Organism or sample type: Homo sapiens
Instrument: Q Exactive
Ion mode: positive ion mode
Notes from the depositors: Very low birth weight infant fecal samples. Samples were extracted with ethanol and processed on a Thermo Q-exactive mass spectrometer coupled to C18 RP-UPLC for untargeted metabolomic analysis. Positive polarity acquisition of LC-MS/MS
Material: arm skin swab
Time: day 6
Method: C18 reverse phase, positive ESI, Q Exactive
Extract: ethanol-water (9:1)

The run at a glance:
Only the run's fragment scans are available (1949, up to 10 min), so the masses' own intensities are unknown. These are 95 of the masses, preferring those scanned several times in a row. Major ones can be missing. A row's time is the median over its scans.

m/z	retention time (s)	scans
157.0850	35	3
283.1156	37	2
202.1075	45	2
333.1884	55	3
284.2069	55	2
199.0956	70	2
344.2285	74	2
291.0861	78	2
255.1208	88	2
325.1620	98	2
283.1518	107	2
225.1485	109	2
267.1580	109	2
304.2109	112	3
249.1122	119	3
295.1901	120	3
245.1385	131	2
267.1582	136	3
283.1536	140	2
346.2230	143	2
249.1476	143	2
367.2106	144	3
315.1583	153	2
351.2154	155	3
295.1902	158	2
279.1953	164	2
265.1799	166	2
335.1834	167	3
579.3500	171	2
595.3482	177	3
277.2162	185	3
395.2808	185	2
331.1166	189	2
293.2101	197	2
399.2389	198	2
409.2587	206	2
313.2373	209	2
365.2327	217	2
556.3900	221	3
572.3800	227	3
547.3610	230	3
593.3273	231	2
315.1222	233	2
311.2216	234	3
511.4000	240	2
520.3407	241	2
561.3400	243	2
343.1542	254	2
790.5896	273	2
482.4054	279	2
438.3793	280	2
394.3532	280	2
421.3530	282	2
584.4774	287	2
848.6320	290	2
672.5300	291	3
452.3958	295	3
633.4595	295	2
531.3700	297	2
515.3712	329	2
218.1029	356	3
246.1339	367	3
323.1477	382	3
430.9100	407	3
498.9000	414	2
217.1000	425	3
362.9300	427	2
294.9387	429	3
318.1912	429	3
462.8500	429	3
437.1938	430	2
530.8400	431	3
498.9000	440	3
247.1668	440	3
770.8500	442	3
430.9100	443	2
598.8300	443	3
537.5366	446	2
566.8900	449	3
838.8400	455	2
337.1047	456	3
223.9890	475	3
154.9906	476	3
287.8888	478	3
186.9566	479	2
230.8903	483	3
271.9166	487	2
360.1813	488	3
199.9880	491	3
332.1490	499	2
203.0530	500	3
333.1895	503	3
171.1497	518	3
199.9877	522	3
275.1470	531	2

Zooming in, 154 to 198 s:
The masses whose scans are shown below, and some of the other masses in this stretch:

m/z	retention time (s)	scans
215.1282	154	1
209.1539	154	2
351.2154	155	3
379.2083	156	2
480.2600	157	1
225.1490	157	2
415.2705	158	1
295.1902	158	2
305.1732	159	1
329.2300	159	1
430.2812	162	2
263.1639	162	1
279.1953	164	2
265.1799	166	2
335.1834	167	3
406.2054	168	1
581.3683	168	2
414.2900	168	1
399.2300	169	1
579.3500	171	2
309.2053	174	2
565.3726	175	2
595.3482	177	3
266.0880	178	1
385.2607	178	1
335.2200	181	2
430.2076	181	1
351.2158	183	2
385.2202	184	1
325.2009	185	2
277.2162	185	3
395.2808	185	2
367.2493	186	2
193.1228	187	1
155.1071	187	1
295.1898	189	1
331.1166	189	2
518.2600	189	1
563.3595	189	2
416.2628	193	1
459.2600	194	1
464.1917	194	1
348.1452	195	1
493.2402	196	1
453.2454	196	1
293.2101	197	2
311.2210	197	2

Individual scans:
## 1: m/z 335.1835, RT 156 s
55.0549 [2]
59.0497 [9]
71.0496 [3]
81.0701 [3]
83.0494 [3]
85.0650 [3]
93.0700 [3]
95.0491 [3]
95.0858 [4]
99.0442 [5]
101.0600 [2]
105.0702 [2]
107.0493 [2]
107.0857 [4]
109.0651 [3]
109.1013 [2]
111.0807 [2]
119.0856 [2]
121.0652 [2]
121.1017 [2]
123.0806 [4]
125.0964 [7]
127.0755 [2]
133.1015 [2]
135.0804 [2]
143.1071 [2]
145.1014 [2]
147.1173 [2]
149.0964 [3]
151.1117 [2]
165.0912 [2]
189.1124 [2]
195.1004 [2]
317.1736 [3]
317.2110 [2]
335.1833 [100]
C17H28NaO5+; most likely C17H28O5 as [M+Na]+. No structure assigned. A better scan would help confirm this. Estimated probability 0.74.
Peak assignments:
335.1833 C17H28NaO5+ (precursor)
317.1736 C17H26NaO4+
195.1004 C9H16NaO3+
189.1124 C9H17O4+
165.0912 C10H13O2+
151.1117 C10H15O+
149.0964 C10H13O+
147.1173 C11H15+
145.1014 C11H13+
143.1071 C8H15O2+
135.0804 C9H11O+
133.1015 C10H13+
127.0755 C7H11O2+
125.0964 C8H13O+
123.0806 C8H11O+
121.1017 C9H13+
121.0652 C8H9O+
119.0856 C9H11+
111.0807 C7H11O+
109.1013 C8H13+
109.0651 C7H9O+
107.0857 C8H11+
107.0493 C7H7O+
105.0702 C8H9+
101.0600 C5H9O2+
99.0442 C5H7O2+
95.0858 C7H11+
95.0491 C6H7O+
93.0700 C7H9+
85.0650 C5H9O+
83.0494 C5H7O+
81.0701 C6H9+
71.0496 C4H7O+
59.0497 C3H7O+
55.0549 C4H7+

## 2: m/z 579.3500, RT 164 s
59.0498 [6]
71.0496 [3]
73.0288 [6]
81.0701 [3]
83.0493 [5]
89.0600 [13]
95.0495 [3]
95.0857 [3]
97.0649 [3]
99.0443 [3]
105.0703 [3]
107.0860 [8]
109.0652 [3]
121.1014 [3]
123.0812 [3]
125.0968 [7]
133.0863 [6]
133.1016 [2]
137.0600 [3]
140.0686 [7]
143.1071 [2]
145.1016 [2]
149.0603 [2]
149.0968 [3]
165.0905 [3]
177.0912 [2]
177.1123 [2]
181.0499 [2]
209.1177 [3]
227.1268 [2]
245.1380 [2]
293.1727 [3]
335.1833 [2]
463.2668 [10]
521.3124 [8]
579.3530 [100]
Fragments with one fitting formula: 149.0968 C10H13O+, 145.1016 C11H13+, 143.1071 C8H15O2+, 133.1016 C10H13+, 133.0863 C6H13O3+, 125.0968 C8H13O+, 123.0812 C8H11O+, 121.1014 C9H13+, 109.0652 C7H9O+, 107.0860 C8H11+, 105.0703 C8H9+, 95.0857 C7H11+, 95.0495 C6H7O+, 89.0600 C4H9O2+, 81.0701 C6H9+, 73.0288 C3H5O2+, 71.0496 C4H7O+, 59.0498 C3H7O+. Possible markers: 133.0863 (polyethylene glycol unit), 89.0600 (polyethylene glycol unit). Ranked ion formulas (unconfirmed): C30H52NaO9+, score 0.10.

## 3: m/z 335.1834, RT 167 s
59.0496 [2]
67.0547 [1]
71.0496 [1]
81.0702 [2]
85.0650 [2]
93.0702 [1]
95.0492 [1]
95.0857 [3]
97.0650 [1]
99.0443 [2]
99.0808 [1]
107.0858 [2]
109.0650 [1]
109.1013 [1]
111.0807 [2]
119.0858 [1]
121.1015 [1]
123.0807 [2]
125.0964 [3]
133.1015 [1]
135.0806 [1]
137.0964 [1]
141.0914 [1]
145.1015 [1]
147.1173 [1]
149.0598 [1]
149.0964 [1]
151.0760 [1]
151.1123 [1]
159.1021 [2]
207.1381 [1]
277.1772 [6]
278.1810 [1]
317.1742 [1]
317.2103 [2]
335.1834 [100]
Tentative composition C17H28NaO5+. A better scan would help confirm this. Estimated probability 0.86.
Peak assignments:
335.1834 C17H28NaO5+ (precursor)
317.1742 C17H26NaO4+
277.1772 C15H26NaO3+
207.1381 C13H19O2+
159.1021 C8H15O3+
151.1123 C10H15O+
151.0760 C9H11O2+
149.0964 C10H13O+
149.0598 C9H9O2+
147.1173 C11H15+
145.1015 C11H13+
141.0914 C8H13O2+
137.0964 C9H13O+
135.0806 C9H11O+
133.1015 C10H13+
125.0964 C8H13O+
123.0807 C8H11O+
121.1015 C9H13+
119.0858 C9H11+
111.0807 C7H11O+
109.1013 C8H13+
109.0650 C7H9O+
107.0858 C8H11+
99.0808 C6H11O+
99.0443 C5H7O2+
97.0650 C6H9O+
95.0857 C7H11+
95.0492 C6H7O+
93.0702 C7H9+
85.0650 C5H9O+
81.0702 C6H9+
71.0496 C4H7O+
67.0547 C5H7+
59.0496 C3H7O+
Ranked candidates for C17H28O5 [M+Na]+:
0.07 Arteether, CCOC1OC2OC3(C)CCC4C(C)CCC(C1C)C24OO3
0.05 C=CCC1(C)C2OC(C)(C)OC2OC1(C)C1COC(C)(C)O1
0.88 not listed

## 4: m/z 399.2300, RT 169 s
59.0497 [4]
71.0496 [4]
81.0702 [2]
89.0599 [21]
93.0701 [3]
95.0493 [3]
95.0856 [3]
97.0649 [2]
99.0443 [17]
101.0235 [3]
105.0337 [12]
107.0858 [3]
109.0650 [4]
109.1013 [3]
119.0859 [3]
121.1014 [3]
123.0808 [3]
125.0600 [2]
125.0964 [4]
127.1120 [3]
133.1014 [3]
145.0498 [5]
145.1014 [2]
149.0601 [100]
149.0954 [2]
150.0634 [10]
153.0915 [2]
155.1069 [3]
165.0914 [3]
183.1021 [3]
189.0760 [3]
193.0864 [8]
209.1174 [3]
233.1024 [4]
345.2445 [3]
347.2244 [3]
Fragments with one fitting formula: 89.0599 C4H9O2+. Possible markers: 89.0599 (polyethylene glycol unit). Ranked ion formulas (unconfirmed): C23H31N2O4+, score 0.11.

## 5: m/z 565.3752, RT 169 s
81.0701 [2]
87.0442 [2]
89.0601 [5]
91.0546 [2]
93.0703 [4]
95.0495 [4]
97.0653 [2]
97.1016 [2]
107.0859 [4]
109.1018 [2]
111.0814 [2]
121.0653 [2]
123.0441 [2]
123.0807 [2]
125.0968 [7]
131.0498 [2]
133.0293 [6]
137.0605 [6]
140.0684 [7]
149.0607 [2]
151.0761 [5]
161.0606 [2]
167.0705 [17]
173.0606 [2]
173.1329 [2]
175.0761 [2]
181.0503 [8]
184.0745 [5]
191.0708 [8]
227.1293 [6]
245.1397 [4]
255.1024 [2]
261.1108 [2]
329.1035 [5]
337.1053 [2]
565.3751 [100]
Fragments with one fitting formula: 173.1329 C13H17+, 125.0968 C8H13O+, 121.0653 C8H9O+, 111.0814 C7H11O+, 109.1018 C8H13+, 107.0859 C8H11+, 97.1016 C7H13+, 97.0653 C6H9O+, 95.0495 C6H7O+, 93.0703 C7H9+, 91.0546 C7H7+, 89.0601 C4H9O2+, 87.0442 C4H7O2+, 81.0701 C6H9+. Possible markers: 89.0601 (polyethylene glycol unit).

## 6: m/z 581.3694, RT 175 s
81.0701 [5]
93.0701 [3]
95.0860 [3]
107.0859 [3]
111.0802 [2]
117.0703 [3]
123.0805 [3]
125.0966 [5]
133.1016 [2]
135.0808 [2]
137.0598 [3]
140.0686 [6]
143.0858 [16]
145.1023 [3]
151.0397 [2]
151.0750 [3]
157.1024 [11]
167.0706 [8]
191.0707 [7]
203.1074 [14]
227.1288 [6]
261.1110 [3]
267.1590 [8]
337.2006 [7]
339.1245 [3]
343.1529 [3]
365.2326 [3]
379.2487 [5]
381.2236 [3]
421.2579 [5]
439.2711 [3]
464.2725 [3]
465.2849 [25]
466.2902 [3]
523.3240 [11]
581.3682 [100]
Tentative composition C32H53O9+. Estimated probability 0.60.
Peak assignments:
581.3682 C32H53O9+ (precursor)
465.2849 C26H41O7+
439.2711 C24H39O7+
421.2579 C24H37O6+
379.2487 C22H35O5+
365.2326 C21H33O5+
337.2006 C19H29O5+
267.1590 C15H23O4+
227.1288 C12H19O4+
203.1074 C13H15O2+
191.0707 C11H11O3+
167.0706 C9H11O3+
157.1024 C12H13+
151.0750 C9H11O2+
151.0397 C8H7O3+
145.1023 C11H13+
143.0858 C11H11+
137.0598 C8H9O2+
135.0808 C9H11O+
133.1016 C10H13+
125.0966 C8H13O+
123.0805 C8H11O+
117.0703 C9H9+
111.0802 C7H11O+
107.0859 C8H11+
95.0860 C7H11+
93.0701 C7H9+
81.0701 C6H9+

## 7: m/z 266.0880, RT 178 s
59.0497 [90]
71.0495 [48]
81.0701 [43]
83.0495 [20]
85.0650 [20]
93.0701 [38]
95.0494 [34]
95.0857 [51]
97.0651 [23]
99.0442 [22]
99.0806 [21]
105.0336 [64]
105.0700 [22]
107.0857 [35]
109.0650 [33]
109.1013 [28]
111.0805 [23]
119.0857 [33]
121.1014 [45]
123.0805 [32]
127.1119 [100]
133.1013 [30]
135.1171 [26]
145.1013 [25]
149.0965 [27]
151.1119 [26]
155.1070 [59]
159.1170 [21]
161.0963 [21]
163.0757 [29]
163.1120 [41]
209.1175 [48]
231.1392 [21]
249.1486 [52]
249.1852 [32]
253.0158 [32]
Fragments with one fitting formula: 71.0495 C4H7O+, 59.0497 C3H7O+. Ranked ion formulas (unconfirmed): C10H20NO3S2+, score 0.32; C9H16NO8+, score 0.11.

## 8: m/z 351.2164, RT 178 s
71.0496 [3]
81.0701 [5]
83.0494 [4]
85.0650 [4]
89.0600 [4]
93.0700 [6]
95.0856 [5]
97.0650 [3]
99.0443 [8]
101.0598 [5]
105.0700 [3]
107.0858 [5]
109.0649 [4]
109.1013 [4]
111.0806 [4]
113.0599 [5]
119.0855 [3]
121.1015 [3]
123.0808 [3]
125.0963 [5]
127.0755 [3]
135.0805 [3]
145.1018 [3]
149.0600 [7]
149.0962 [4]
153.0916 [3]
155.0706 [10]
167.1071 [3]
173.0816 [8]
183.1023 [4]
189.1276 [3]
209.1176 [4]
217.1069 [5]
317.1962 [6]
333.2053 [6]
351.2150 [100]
Tentative composition C20H31O5+. A better scan would help confirm this. Estimated probability 0.84.
Peak assignments:
351.2150 C20H31O5+ (precursor)
333.2053 C20H29O4+
217.1069 C10H17O5+
209.1176 C12H17O3+
189.1276 C13H17O+
183.1023 C10H15O3+
173.0816 C8H13O4+
167.1071 C10H15O2+
155.0706 C8H11O3+
153.0916 C9H13O2+
149.0962 C10H13O+
149.0600 C9H9O2+
145.1018 C11H13+
135.0805 C9H11O+
127.0755 C7H11O2+
125.0963 C8H13O+
123.0808 C8H11O+
121.1015 C9H13+
119.0855 C9H11+
113.0599 C6H9O2+
111.0806 C7H11O+
109.1013 C8H13+
109.0649 C7H9O+
107.0858 C8H11+
105.0700 C8H9+
101.0598 C5H9O2+
99.0443 C5H7O2+
97.0650 C6H9O+
95.0856 C7H11+
93.0700 C7H9+
85.0650 C5H9O+
83.0494 C5H7O+
81.0701 C6H9+
71.0496 C4H7O+

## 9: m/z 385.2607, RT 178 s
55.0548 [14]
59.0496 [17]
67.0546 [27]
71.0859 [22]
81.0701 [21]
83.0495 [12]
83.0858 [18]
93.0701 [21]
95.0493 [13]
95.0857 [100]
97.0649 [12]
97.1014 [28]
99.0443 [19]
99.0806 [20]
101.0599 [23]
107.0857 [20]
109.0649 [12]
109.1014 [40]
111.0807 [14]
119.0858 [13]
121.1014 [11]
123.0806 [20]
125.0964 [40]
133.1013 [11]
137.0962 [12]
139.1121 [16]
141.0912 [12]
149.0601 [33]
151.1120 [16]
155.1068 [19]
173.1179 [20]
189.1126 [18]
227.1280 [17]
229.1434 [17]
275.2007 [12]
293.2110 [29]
Tentative composition C21H37O6+. Estimated probability 0.56.
Peak assignments:
293.2110 C18H29O3+
275.2007 C18H27O2+
229.1434 C12H21O4+
227.1280 C12H19O4+
189.1126 C9H17O4+
173.1179 C9H17O3+
155.1068 C9H15O2+
151.1120 C10H15O+
149.0601 C9H9O2+
141.0912 C8H13O2+
139.1121 C9H15O+
137.0962 C9H13O+
133.1013 C10H13+
125.0964 C8H13O+
123.0806 C8H11O+
121.1014 C9H13+
119.0858 C9H11+
111.0807 C7H11O+
109.1014 C8H13+
109.0649 C7H9O+
107.0857 C8H11+
101.0599 C5H9O2+
99.0806 C6H11O+
99.0443 C5H7O2+
97.1014 C7H13+
97.0649 C6H9O+
95.0857 C7H11+
95.0493 C6H7O+
93.0701 C7H9+
83.0858 C6H11+
83.0495 C5H7O+
81.0701 C6H9+
71.0859 C5H11+
67.0546 C5H7+
59.0496 C3H7O+
55.0548 C4H7+

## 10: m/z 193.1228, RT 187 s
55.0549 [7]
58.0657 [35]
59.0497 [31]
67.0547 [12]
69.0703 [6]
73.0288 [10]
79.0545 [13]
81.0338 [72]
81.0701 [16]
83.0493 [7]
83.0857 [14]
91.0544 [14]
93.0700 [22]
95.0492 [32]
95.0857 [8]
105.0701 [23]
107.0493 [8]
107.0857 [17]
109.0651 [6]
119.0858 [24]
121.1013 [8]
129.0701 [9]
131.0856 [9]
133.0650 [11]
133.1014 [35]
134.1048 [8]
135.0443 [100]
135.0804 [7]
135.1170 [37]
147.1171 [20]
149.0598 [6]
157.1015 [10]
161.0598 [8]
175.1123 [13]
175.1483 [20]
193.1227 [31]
Composition C12H17O2+; not identified further. Estimated probability 0.99.
Peak assignments:
193.1227 C12H17O2+ (precursor)
175.1123 C12H15O+
157.1015 C12H13+
149.0598 C9H9O2+
147.1171 C11H15+
135.1170 C10H15+
135.0804 C9H11O+
135.0443 C8H7O2+
133.1014 C10H13+
133.0650 C9H9O+
131.0856 C10H11+
129.0701 C10H9+
121.1013 C9H13+
119.0858 C9H11+
109.0651 C7H9O+
107.0857 C8H11+
107.0493 C7H7O+
105.0701 C8H9+
95.0857 C7H11+
95.0492 C6H7O+
93.0700 C7H9+
91.0544 C7H7+
83.0857 C6H11+
83.0493 C5H7O+
81.0701 C6H9+
81.0338 C5H5O+
79.0545 C6H7+
73.0288 C3H5O2+
69.0703 C5H9+
67.0547 C5H7+
59.0497 C3H7O+
55.0549 C4H7+

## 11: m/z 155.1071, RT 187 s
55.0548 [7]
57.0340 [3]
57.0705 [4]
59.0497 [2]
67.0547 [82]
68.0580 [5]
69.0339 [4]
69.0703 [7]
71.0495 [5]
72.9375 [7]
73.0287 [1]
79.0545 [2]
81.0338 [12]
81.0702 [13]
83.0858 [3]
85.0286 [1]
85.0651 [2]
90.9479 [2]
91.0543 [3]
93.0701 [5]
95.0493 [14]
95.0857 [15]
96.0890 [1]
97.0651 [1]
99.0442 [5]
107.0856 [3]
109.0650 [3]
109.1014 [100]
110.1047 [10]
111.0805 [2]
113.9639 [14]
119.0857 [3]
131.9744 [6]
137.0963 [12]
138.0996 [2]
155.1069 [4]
Composition C9H15O2+; not identified further. Estimated probability 1.00.
Peak assignments:
155.1069 C9H15O2+ (precursor)
137.0963 C9H13O+
109.1014 C8H13+
99.0442 C5H7O2+
95.0857 C7H11+
95.0493 C6H7O+
93.0701 C7H9+
81.0702 C6H9+
81.0338 C5H5O+
71.0495 C4H7O+
69.0703 C5H9+
69.0339 C4H5O+
67.0547 C5H7+
55.0548 C4H7+

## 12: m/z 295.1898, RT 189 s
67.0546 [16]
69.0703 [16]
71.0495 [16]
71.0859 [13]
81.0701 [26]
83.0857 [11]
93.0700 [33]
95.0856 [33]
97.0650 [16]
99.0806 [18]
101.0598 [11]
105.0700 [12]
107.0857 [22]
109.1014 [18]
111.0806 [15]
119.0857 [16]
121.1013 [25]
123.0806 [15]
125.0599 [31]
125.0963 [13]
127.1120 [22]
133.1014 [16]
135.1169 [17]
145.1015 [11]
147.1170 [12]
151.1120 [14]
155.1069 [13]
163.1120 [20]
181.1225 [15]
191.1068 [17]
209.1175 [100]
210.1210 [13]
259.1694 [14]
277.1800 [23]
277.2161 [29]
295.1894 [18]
C17H27O4+; most likely C17H26O4 as [M+H]+. No structure assigned. Estimated probability 0.86.
Peak assignments:
295.1894 C17H27O4+ (precursor)
277.1800 C17H25O3+
259.1694 C17H23O2+
209.1175 C12H17O3+
191.1068 C12H15O2+
181.1225 C11H17O2+
163.1120 C11H15O+
155.1069 C9H15O2+
151.1120 C10H15O+
147.1170 C11H15+
145.1015 C11H13+
135.1169 C10H15+
133.1014 C10H13+
127.1120 C8H15O+
125.0963 C8H13O+
125.0599 C7H9O2+
123.0806 C8H11O+
121.1013 C9H13+
119.0857 C9H11+
111.0806 C7H11O+
109.1014 C8H13+
107.0857 C8H11+
105.0700 C8H9+
101.0598 C5H9O2+
99.0806 C6H11O+
97.0650 C6H9O+
95.0856 C7H11+
93.0700 C7H9+
83.0857 C6H11+
81.0701 C6H9+
71.0859 C5H11+
71.0495 C4H7O+
69.0703 C5H9+
67.0546 C5H7+

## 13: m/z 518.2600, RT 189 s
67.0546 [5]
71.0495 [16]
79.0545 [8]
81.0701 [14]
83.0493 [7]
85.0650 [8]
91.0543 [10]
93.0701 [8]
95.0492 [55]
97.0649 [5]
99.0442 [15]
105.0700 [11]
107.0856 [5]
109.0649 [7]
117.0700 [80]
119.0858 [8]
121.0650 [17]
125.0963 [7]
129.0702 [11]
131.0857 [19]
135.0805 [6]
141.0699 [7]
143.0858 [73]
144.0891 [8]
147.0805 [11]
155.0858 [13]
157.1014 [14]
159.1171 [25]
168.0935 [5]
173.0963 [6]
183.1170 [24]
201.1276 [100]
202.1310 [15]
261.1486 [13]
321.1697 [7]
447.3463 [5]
C24H40NO11+; most likely C24H36O11 as [M+NH4]+. No structure assigned. Estimated probability 0.96.
Peak assignments:
321.1697 C18H25O5+
261.1486 C16H21O3+
201.1276 C14H17O+
183.1170 C14H15+
173.0963 C12H13O+
159.1171 C12H15+
157.1014 C12H13+
155.0858 C12H11+
147.0805 C10H11O+
143.0858 C11H11+
141.0699 C11H9+
135.0805 C9H11O+
131.0857 C10H11+
129.0702 C10H9+
125.0963 C8H13O+
121.0650 C8H9O+
119.0858 C9H11+
117.0700 C9H9+
109.0649 C7H9O+
107.0856 C8H11+
105.0700 C8H9+
99.0442 C5H7O2+
97.0649 C6H9O+
95.0492 C6H7O+
93.0701 C7H9+
91.0543 C7H7+
85.0650 C5H9O+
83.0493 C5H7O+
81.0701 C6H9+
79.0545 C6H7+
71.0495 C4H7O+
67.0546 C5H7+

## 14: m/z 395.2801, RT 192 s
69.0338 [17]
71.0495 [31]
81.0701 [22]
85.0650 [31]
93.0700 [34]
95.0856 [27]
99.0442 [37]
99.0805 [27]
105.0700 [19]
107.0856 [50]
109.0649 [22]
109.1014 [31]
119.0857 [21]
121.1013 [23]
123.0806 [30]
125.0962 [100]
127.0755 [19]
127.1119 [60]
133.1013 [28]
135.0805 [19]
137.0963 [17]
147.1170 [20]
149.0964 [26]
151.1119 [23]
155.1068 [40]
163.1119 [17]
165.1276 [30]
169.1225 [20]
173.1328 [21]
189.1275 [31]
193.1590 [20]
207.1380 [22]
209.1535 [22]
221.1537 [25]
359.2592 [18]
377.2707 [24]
Composition C23H39O5+; not identified further. Estimated probability 0.98.
Peak assignments:
377.2707 C23H37O4+
359.2592 C23H35O3+
221.1537 C14H21O2+
209.1535 C13H21O2+
207.1380 C13H19O2+
193.1590 C13H21O+
189.1275 C13H17O+
173.1328 C13H17+
169.1225 C10H17O2+
165.1276 C11H17O+
163.1119 C11H15O+
155.1068 C9H15O2+
151.1119 C10H15O+
149.0964 C10H13O+
147.1170 C11H15+
137.0963 C9H13O+
135.0805 C9H11O+
133.1013 C10H13+
127.1119 C8H15O+
127.0755 C7H11O2+
125.0962 C8H13O+
123.0806 C8H11O+
121.1013 C9H13+
119.0857 C9H11+
109.1014 C8H13+
109.0649 C7H9O+
107.0856 C8H11+
105.0700 C8H9+
99.0805 C6H11O+
99.0442 C5H7O2+
95.0856 C7H11+
93.0700 C7H9+
85.0650 C5H9O+
81.0701 C6H9+
71.0495 C4H7O+
69.0338 C4H5O+

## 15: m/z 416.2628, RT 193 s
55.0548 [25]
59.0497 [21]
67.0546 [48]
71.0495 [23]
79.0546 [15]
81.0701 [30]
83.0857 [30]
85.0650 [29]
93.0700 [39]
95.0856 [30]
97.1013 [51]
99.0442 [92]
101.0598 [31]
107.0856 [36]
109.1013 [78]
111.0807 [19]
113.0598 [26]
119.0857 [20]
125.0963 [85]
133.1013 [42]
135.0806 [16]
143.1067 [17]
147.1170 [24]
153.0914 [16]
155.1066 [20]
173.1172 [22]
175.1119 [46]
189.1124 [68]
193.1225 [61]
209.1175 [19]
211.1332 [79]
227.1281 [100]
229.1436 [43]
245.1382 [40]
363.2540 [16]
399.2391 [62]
C21H38NO7+; most likely C21H34O7 as [M+NH4]+. No structure assigned. Estimated probability 0.95.
Peak assignments:
399.2391 C21H35O7+
245.1382 C12H21O5+
229.1436 C12H21O4+
227.1281 C12H19O4+
211.1332 C12H19O3+
209.1175 C12H17O3+
193.1225 C12H17O2+
189.1124 C9H17O4+
175.1119 C12H15O+
173.1172 C9H17O3+
155.1066 C9H15O2+
153.0914 C9H13O2+
147.1170 C11H15+
143.1067 C8H15O2+
135.0806 C9H11O+
133.1013 C10H13+
125.0963 C8H13O+
119.0857 C9H11+
113.0598 C6H9O2+
111.0807 C7H11O+
109.1013 C8H13+
107.0856 C8H11+
101.0598 C5H9O2+
99.0442 C5H7O2+
97.1013 C7H13+
95.0856 C7H11+
93.0700 C7H9+
85.0650 C5H9O+
83.0857 C6H11+
81.0701 C6H9+
79.0546 C6H7+
71.0495 C4H7O+
67.0546 C5H7+
59.0497 C3H7O+
55.0548 C4H7+

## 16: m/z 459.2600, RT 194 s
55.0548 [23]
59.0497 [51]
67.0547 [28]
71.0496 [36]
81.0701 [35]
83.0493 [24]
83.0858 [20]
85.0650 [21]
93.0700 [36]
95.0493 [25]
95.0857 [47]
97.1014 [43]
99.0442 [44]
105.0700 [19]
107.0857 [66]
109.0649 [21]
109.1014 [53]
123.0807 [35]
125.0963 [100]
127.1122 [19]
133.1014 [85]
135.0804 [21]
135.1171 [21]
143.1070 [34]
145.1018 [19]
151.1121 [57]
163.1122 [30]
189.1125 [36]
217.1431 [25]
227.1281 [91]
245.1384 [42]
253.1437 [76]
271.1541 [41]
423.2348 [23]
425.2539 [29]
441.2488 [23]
Composition C23H39O9+; not identified further. Estimated probability 0.96.
Peak assignments:
441.2488 C23H37O8+
271.1541 C14H23O5+
253.1437 C14H21O4+
245.1384 C12H21O5+
227.1281 C12H19O4+
217.1431 C11H21O4+
189.1125 C9H17O4+
163.1122 C11H15O+
151.1121 C10H15O+
145.1018 C11H13+
143.1070 C8H15O2+
135.1171 C10H15+
135.0804 C9H11O+
133.1014 C10H13+
127.1122 C8H15O+
125.0963 C8H13O+
123.0807 C8H11O+
109.1014 C8H13+
109.0649 C7H9O+
107.0857 C8H11+
105.0700 C8H9+
99.0442 C5H7O2+
97.1014 C7H13+
95.0857 C7H11+
95.0493 C6H7O+
93.0700 C7H9+
85.0650 C5H9O+
83.0858 C6H11+
83.0493 C5H7O+
81.0701 C6H9+
71.0496 C4H7O+
67.0547 C5H7+
59.0497 C3H7O+
55.0548 C4H7+

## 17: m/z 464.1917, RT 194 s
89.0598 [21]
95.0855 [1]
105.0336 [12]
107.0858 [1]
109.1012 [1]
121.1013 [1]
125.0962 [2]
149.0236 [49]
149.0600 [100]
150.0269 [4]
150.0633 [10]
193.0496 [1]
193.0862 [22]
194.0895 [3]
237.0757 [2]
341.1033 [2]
C23H30NO9+; most likely C23H26O9 as [M+NH4]+. No structure assigned. Estimated probability 0.99.
Peak assignments:
193.0862 C11H13O3+
149.0600 C9H9O2+
149.0236 C8H5O3+
105.0336 C7H5O+
89.0598 C4H9O2+
Ranked candidates for C23H26O9 [M+NH4]+:
0.23 O=C(OCCOCCOC(=O)c1ccccc1C(=O)OCCOCCO)c1ccccc1 (in silico)
0.77 not listed

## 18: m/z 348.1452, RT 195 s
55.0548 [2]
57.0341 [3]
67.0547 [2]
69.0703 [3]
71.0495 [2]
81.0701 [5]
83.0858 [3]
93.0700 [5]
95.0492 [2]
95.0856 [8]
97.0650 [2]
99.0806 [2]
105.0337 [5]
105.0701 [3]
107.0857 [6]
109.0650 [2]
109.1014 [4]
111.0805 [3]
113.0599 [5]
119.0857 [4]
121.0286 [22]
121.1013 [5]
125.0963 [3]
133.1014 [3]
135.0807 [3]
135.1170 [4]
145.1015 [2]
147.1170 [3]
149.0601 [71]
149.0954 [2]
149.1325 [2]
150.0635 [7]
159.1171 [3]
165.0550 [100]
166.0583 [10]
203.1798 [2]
C18H22NO6+; most likely C18H18O6 as [M+NH4]+. No structure assigned. Estimated probability 0.97.
Peak assignments:
165.0550 C9H9O3+
149.0601 C9H9O2+
121.1013 C9H13+
121.0286 C7H5O2+
113.0599 C6H9O2+
109.1014 C8H13+
107.0857 C8H11+
105.0337 C7H5O+
95.0856 C7H11+
93.0700 C7H9+
81.0701 C6H9+

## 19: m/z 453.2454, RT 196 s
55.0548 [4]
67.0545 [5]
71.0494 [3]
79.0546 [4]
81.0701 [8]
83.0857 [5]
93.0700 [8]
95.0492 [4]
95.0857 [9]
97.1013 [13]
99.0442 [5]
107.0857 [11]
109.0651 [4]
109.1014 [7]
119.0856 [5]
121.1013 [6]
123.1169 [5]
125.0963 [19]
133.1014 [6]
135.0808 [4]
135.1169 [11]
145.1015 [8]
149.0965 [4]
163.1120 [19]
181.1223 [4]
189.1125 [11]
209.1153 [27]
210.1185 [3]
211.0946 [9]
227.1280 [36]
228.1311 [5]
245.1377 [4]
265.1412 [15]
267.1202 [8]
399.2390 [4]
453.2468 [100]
Composition C22H38NaO8+; not identified further. Another ion of the same compound would help confirm this. Estimated probability 0.97.
Peak assignments:
453.2468 C22H38NaO8+ (precursor)
399.2390 C21H35O7+
267.1202 C12H20NaO5+
265.1412 C13H22NaO4+
227.1280 C12H19O4+
211.0946 C9H16NaO4+
209.1153 C10H18NaO3+
189.1125 C9H17O4+
181.1223 C11H17O2+
163.1120 C11H15O+
149.0965 C10H13O+
145.1015 C11H13+
135.1169 C10H15+
135.0808 C9H11O+
133.1014 C10H13+
125.0963 C8H13O+
123.1169 C9H15+
121.1013 C9H13+
119.0856 C9H11+
109.1014 C8H13+
109.0651 C7H9O+
107.0857 C8H11+
99.0442 C5H7O2+
97.1013 C7H13+
95.0857 C7H11+
95.0492 C6H7O+
93.0700 C7H9+
83.0857 C6H11+
81.0701 C6H9+
79.0546 C6H7+
71.0494 C4H7O+
67.0545 C5H7+
55.0548 C4H7+

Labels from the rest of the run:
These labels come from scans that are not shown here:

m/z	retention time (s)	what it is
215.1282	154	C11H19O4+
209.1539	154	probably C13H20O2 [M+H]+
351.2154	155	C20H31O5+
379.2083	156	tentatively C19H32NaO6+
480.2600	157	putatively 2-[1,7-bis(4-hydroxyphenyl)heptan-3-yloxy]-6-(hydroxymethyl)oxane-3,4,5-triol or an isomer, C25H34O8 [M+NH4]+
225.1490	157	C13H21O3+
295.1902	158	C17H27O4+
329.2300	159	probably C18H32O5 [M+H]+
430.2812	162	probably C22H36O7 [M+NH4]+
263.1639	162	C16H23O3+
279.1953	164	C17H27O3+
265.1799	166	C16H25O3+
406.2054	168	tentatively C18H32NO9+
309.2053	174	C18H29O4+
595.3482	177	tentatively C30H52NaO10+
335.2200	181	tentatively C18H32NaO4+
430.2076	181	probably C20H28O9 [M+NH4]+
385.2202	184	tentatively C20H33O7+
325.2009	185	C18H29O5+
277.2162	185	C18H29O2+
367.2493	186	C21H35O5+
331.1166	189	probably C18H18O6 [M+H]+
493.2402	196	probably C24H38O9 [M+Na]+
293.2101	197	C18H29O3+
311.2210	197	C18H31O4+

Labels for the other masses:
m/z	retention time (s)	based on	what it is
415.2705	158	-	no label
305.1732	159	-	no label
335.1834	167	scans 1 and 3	probably C17H28O5 [M+Na]+
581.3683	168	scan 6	tentatively C32H53O9+
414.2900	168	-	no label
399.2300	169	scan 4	no label
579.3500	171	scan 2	no label
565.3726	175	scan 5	no label
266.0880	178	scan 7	no label
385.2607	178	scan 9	tentatively C21H37O6+
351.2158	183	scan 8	tentatively C20H31O5+
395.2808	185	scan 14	C23H39O5+
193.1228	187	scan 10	C12H17O2+
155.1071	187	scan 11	C9H15O2+
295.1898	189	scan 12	probably C17H26O4 [M+H]+
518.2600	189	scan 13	probably C24H36O11 [M+NH4]+
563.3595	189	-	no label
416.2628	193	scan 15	probably C21H34O7 [M+NH4]+
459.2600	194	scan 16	C23H39O9+
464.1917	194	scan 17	probably C23H26O9 [M+NH4]+
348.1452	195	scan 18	probably C18H18O6 [M+NH4]+
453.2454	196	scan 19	probably C22H38NaO8+